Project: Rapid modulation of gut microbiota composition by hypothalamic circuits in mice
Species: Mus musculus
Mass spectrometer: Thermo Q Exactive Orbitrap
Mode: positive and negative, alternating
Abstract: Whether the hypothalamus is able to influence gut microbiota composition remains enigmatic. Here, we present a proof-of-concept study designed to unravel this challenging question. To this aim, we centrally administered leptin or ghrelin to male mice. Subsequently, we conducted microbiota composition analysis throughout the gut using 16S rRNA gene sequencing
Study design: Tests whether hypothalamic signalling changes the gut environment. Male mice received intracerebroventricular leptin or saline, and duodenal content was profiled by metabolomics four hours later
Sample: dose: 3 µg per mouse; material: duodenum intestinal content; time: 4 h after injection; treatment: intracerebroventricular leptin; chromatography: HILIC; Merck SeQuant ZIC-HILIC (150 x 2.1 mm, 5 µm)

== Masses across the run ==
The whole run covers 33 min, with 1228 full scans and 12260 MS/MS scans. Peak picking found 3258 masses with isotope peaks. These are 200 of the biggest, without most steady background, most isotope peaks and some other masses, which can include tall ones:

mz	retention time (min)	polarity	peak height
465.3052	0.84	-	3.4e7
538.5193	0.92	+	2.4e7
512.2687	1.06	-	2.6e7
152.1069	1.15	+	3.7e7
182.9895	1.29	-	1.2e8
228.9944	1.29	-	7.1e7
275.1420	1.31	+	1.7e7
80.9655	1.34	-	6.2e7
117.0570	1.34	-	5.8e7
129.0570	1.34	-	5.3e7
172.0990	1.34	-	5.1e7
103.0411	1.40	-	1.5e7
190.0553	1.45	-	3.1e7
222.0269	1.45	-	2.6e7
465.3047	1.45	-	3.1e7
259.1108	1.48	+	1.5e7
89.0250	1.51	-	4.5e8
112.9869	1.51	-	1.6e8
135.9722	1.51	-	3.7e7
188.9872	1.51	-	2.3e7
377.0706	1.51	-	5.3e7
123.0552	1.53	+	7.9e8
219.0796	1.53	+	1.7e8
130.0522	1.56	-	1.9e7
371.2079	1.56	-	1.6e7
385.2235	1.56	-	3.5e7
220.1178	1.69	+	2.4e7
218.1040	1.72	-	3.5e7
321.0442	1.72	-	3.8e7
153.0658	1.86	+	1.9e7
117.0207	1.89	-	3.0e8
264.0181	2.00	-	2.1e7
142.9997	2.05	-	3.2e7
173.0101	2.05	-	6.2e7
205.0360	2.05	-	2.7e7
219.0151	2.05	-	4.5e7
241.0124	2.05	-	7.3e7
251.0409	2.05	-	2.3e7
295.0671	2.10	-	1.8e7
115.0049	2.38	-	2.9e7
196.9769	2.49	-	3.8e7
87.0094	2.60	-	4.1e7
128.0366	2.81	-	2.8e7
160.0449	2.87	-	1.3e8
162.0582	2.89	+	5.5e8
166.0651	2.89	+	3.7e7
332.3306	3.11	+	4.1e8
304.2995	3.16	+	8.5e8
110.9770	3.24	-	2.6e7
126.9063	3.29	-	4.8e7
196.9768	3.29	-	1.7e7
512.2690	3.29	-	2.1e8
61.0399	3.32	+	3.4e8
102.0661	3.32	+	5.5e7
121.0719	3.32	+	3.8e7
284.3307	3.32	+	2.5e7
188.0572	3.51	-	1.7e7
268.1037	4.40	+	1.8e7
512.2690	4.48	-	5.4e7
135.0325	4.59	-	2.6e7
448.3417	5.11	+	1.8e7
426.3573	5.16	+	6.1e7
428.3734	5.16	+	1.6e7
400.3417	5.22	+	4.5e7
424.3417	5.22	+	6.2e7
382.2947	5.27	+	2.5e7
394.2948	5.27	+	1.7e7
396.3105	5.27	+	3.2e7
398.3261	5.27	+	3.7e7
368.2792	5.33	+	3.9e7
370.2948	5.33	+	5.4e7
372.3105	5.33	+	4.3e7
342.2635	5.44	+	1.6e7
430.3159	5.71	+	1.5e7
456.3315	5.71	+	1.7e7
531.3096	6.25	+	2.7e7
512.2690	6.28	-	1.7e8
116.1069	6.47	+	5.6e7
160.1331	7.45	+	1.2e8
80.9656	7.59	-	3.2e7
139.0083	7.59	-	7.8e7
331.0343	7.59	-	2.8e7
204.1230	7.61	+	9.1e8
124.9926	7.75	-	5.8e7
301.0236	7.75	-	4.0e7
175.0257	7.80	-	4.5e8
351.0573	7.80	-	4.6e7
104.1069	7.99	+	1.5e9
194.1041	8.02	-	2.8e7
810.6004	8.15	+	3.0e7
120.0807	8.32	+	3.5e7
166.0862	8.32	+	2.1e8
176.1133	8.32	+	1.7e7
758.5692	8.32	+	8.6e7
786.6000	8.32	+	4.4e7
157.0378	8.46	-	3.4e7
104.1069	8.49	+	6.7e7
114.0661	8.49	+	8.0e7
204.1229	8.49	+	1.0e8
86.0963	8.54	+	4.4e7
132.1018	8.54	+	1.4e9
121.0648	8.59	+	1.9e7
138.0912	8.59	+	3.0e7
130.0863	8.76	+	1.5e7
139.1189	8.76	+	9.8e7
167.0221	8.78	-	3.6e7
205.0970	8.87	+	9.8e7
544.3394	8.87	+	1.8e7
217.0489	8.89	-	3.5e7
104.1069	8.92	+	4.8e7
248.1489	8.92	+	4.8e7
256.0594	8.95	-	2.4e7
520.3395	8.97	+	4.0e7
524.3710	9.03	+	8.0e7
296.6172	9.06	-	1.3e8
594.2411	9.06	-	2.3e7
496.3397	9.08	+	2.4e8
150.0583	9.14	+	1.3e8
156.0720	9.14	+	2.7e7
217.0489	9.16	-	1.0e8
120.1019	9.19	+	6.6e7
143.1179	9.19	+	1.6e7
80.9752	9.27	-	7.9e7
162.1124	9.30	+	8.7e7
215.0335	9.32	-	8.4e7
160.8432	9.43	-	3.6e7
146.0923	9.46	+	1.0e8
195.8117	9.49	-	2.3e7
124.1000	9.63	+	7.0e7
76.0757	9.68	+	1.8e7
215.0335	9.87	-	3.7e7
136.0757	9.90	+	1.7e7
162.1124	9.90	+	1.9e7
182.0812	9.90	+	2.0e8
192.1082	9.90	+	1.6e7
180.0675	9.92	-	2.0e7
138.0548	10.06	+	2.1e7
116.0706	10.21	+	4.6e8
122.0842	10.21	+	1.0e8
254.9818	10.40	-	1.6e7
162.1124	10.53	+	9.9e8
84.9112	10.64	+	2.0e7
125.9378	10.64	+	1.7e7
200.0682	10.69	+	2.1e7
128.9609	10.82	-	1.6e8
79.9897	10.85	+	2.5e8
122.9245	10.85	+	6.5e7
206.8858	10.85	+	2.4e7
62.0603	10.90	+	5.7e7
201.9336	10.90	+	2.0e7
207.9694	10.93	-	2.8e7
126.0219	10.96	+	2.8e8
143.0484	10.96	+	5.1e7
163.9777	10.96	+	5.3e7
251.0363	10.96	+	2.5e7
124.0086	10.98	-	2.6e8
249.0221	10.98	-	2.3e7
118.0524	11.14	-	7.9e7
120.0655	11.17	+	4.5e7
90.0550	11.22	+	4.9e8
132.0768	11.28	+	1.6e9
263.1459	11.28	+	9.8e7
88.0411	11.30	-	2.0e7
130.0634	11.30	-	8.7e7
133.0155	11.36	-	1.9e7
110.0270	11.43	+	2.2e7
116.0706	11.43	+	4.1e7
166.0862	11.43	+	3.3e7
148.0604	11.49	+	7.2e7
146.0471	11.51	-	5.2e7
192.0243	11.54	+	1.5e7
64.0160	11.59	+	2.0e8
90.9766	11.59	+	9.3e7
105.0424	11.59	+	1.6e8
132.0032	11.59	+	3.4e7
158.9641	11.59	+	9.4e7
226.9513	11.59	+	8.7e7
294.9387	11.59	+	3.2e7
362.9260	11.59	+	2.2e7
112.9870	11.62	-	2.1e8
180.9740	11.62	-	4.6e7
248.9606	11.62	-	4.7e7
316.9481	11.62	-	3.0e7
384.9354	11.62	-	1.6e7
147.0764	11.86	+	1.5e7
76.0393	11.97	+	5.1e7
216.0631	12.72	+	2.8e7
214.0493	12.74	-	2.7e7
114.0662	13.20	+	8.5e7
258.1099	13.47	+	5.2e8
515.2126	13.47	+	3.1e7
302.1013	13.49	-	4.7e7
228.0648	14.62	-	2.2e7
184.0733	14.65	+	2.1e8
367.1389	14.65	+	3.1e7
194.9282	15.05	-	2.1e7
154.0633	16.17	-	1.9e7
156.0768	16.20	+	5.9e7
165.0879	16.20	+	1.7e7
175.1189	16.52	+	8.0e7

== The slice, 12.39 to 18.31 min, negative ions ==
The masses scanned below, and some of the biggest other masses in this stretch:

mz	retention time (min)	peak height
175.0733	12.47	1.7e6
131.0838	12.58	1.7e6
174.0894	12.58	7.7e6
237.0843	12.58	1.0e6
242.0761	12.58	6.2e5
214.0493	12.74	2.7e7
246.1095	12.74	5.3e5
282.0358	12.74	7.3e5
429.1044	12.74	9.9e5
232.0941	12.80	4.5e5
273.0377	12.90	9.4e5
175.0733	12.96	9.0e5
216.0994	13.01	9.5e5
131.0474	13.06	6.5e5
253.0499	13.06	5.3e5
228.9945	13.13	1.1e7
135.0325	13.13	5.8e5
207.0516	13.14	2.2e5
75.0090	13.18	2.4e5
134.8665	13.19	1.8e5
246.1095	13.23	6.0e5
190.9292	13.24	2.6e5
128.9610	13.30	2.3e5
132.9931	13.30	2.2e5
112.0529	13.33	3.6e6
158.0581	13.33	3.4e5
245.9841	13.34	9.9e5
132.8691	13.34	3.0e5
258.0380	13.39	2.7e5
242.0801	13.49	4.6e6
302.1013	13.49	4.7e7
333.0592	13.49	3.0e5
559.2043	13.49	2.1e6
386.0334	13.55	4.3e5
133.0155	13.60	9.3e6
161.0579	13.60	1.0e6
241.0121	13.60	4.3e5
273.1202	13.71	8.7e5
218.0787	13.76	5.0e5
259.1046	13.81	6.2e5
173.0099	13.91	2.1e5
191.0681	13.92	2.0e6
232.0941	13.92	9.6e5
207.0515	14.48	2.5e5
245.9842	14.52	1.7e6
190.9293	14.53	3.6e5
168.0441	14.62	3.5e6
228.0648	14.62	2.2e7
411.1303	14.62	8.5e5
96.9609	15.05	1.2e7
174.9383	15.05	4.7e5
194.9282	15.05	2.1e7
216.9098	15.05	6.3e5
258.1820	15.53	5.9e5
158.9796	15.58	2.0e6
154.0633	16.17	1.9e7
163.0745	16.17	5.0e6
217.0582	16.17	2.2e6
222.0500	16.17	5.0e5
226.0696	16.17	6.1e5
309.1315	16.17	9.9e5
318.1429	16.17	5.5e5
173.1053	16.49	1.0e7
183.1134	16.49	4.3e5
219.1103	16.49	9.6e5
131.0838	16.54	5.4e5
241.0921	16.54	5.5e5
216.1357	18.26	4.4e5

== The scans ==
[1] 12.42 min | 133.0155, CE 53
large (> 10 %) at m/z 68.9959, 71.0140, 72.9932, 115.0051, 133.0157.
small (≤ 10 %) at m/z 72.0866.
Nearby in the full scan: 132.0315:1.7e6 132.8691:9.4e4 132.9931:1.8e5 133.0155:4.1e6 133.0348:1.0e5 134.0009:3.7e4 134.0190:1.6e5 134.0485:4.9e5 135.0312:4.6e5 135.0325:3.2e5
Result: Tentative composition C5HN4O-. This scan alone may not settle the call.

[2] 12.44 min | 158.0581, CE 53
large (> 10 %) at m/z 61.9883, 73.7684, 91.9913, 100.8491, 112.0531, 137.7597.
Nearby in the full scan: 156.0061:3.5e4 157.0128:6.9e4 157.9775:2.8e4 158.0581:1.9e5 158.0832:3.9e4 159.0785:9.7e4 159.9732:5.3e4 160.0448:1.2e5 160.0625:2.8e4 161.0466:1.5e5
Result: Tentative composition C3H13NO4P-.

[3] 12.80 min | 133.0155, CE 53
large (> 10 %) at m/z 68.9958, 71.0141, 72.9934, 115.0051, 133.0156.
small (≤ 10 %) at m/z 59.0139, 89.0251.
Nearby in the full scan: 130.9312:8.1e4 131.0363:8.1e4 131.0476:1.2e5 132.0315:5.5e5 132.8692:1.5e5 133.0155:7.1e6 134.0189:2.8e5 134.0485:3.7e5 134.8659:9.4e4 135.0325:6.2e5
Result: Tentative composition C5HN4O-. This scan alone may not settle the call.

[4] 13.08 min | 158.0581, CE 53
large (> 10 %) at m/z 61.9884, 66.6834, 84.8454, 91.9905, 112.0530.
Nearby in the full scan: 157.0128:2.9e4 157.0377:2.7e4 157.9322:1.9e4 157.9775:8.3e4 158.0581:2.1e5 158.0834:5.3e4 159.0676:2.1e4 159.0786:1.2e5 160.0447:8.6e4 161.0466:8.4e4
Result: Tentative composition C3H13NO4P-.

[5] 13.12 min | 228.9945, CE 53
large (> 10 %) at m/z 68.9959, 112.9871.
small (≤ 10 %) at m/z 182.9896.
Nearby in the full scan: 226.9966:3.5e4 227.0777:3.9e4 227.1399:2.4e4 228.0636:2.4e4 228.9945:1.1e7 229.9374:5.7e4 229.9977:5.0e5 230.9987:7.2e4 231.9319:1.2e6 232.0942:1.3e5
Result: Tentative composition C4H3F6O4-.

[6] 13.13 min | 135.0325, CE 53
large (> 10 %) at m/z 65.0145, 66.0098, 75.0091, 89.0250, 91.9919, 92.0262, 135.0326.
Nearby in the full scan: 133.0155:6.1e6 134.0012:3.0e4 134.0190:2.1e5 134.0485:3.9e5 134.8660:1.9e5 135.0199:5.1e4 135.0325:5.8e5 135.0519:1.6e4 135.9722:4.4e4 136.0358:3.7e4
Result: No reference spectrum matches. No confident formula. Losses from the precursor: HNCO to 92.0262.

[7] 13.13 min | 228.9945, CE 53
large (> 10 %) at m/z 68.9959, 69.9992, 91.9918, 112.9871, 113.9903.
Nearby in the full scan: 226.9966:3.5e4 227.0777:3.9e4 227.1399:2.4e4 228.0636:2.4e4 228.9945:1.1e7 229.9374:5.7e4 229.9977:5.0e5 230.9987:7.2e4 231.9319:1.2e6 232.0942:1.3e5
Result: Tentative composition C4H3F6O4-. This scan alone may not settle the call.

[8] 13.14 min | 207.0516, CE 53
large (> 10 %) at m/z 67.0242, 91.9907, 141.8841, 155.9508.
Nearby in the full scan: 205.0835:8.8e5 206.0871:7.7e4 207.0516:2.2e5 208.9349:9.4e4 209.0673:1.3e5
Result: Tentative composition C7H11O7-. This scan alone may not settle the call. Much of the strong signal is not assigned to this ion.

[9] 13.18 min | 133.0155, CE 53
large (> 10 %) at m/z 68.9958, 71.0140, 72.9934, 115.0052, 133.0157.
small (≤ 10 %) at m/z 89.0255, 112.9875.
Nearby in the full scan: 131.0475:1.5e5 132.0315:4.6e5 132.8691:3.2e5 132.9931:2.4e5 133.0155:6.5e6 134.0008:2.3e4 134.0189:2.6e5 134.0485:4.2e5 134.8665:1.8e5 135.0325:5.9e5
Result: Tentative composition C5HN4O-. This scan alone may not settle the call.

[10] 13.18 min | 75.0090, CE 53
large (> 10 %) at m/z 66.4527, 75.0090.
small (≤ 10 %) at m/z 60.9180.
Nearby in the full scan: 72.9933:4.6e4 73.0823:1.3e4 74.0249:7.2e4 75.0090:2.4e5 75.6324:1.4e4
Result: Composition C2H3O3-; not identified further. This scan alone may not settle the call.

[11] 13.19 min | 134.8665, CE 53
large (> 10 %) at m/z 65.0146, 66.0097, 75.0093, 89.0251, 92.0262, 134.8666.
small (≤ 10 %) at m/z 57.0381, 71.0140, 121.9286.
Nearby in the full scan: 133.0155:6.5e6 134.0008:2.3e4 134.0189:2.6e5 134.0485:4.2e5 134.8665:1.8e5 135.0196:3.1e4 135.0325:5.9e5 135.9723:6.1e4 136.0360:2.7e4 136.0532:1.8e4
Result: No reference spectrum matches. No confident formula. The spectrum may be mixed.

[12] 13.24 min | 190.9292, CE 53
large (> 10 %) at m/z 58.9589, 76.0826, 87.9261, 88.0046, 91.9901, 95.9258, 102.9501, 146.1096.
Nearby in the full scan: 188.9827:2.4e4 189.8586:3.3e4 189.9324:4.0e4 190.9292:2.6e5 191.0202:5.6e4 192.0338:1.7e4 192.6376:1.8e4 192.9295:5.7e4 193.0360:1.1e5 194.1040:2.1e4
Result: Likely inorganic or metal-containing ion.

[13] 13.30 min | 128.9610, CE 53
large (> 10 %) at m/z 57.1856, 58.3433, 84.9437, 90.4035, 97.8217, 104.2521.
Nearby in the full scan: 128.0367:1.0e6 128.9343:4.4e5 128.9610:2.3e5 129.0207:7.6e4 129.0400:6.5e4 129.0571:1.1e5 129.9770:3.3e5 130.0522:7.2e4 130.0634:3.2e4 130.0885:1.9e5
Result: Likely inorganic or metal-containing ion. This scan alone may not settle the call. The spectrum may be mixed.

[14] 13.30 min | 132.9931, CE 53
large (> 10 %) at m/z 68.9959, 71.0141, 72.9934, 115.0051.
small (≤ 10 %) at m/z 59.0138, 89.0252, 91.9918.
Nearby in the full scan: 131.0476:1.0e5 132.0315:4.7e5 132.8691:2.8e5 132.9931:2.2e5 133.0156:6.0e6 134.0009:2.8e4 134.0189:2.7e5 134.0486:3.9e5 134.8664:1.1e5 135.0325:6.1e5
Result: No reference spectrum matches. No confident formula. By mass alone: 71.0141 C3H3O2-. The spectrum may be mixed.

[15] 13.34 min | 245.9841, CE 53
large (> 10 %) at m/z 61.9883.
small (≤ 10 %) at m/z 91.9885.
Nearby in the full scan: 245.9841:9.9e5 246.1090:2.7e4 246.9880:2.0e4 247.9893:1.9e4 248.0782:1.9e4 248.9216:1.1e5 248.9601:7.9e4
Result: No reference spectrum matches. Candidate ion formulas, none certain: C4H9NO7PS-, score 0.32.

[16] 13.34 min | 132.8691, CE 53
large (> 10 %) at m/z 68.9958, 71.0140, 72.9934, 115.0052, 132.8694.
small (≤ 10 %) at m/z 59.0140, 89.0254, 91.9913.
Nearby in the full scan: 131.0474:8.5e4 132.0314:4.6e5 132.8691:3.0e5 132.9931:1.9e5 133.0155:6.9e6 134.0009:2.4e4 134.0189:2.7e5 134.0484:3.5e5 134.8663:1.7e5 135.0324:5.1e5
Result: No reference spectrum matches. No confident formula. The spectrum may be mixed.

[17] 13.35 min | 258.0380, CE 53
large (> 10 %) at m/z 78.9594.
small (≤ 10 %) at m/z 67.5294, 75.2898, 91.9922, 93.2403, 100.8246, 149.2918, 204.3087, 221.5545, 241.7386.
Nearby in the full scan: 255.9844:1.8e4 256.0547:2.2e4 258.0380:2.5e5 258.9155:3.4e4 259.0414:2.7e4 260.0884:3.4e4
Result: Tentative composition C6H13NO8P-.
Structure candidates for C6H14NO8P [M-H]-, most likely first:
- Glucosamine-1P, NC1C(OP(=O)(O)O)OC(CO)C(O)C1O 0.34
- not listed 0.66

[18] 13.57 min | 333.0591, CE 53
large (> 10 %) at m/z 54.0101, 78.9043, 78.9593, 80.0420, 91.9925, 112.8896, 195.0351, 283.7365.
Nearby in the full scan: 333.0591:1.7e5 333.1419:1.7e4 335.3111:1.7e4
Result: Tentative composition C9H18O11P-.

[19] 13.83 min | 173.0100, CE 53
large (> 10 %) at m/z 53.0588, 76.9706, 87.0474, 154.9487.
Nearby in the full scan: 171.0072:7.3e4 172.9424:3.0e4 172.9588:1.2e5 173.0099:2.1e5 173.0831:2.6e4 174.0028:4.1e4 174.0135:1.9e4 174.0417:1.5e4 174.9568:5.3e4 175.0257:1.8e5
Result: Likely inorganic or metal-containing ion.

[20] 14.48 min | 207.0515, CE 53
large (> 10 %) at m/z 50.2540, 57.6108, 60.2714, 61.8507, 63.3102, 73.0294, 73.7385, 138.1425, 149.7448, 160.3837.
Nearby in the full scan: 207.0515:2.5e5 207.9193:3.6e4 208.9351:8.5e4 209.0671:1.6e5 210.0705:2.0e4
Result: Composition C7H11O7-; not identified further. This scan alone may not settle the call. Much of the strong signal is not assigned to this ion.

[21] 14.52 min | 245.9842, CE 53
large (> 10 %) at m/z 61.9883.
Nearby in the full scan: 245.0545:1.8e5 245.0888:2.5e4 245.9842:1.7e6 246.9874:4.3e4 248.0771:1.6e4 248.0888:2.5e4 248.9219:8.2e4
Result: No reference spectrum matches. Candidate ion formulas, none certain: C4H9NO7PS-, score 0.27.

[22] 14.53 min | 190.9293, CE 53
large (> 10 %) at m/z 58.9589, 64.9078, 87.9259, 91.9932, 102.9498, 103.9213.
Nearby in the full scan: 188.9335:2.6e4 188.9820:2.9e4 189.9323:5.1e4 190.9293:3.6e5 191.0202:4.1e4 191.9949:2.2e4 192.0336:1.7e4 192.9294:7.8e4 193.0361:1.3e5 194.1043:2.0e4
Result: Likely inorganic or metal-containing ion.

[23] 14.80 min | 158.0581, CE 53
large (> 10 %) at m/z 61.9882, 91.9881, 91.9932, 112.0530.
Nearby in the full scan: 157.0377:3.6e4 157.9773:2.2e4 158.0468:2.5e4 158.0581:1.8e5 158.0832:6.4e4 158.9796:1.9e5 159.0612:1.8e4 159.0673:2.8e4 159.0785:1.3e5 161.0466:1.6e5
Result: Tentative composition C3H13NO4P-.

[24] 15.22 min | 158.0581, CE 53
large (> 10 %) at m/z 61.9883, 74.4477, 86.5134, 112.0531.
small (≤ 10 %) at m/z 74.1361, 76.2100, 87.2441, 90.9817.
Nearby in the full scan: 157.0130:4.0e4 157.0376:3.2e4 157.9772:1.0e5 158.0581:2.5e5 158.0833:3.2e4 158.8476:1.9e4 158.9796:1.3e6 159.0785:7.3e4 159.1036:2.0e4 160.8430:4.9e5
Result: Tentative composition C3H13NO4P-. This scan alone may not settle the call.

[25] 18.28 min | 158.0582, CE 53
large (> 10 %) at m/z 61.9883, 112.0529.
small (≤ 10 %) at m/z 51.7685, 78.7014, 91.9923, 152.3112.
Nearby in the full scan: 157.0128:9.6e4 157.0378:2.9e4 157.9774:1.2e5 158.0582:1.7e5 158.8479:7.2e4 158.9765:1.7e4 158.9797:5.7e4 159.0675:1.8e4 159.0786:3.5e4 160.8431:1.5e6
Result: Tentative composition C3H13NO4P-.

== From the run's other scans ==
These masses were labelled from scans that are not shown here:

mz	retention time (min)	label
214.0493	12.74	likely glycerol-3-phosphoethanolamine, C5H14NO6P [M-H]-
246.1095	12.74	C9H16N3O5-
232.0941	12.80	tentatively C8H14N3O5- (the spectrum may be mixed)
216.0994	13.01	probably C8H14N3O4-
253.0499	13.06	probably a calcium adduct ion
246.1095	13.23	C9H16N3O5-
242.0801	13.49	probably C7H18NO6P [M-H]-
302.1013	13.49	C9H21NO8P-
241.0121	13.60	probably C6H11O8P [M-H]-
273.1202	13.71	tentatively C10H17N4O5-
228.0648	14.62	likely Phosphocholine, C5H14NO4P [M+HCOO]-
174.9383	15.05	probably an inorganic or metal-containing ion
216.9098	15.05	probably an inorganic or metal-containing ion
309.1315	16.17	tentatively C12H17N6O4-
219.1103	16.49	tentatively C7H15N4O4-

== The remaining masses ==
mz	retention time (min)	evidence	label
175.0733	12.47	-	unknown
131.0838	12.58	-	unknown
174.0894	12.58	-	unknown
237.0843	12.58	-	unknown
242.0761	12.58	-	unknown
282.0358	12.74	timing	probably [M-H+HCOONa]- of the molecule that gives 214.0493 (likely glycerol-3-phosphoethanolamine)
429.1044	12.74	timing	probably [2M-H]- of the molecule that gives 214.0493 (likely glycerol-3-phosphoethanolamine)
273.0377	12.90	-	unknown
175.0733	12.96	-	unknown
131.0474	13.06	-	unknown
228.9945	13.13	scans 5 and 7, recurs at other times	tentatively C4H3F6O4- (perhaps background, or a peak's tail)
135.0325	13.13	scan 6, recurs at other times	unknown (perhaps background, or a peak's tail)
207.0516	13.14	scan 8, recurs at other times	tentatively C7H11O7- (the spectrum may be mixed) (perhaps background, or a peak's tail)
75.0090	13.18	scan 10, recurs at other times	probably C2H3O3- (perhaps background, or a peak's tail)
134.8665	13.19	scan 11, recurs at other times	unknown (perhaps background, or a peak's tail)
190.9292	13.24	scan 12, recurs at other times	probably an inorganic or metal-containing ion (perhaps background, or a peak's tail)
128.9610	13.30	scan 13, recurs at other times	probably an inorganic or metal-containing ion (perhaps background, or a peak's tail)
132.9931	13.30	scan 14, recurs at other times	unknown (perhaps background, or a peak's tail)
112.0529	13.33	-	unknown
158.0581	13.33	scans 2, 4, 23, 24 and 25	tentatively C3H13NO4P-
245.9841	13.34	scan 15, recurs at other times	unknown (perhaps background, or a peak's tail)
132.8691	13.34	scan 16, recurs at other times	unknown (perhaps background, or a peak's tail)
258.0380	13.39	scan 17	tentatively C6H13NO8P-
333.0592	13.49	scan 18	tentatively C9H18O11P-
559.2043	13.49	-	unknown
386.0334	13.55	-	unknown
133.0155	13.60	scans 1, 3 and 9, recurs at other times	tentatively C5HN4O- (perhaps background, or a peak's tail)
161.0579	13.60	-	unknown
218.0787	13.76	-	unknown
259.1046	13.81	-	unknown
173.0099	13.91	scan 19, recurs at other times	probably an inorganic or metal-containing ion (perhaps background, or a peak's tail)
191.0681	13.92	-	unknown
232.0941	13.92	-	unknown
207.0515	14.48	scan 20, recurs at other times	probably C7H11O7- (the spectrum may be mixed) (perhaps background, or a peak's tail)
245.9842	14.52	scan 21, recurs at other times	unknown (perhaps background, or a peak's tail)
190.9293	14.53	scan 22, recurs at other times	probably an inorganic or metal-containing ion (perhaps background, or a peak's tail)
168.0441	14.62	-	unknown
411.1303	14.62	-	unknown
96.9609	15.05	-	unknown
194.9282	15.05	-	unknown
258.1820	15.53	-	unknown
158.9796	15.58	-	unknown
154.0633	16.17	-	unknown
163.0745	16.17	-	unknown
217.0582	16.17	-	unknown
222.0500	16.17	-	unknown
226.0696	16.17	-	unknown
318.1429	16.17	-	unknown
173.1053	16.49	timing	probably [M-H]- of the molecule that gives 219.1103 (tentatively C6H14N4O2)
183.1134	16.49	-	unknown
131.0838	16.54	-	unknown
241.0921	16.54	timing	probably [M-H+HCOONa]- of the molecule that gives 219.1103 (tentatively C6H14N4O2)
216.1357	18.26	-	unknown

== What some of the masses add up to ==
- At 12.74 min, 3 masses probably come from one molecule, likely glycerol-3-phosphoethanolamine (C5H14NO6P): 214.0493 [M-H]-, 282.0358 [M-H+HCOONa]- and 429.1044 [2M-H]-.
- At 16.49 min, 3 masses probably come from one molecule, C6H14N4O2: 219.1103 [M+HCOO]-, 173.1053 [M-H]- and 241.0921 [M-H+HCOONa]-.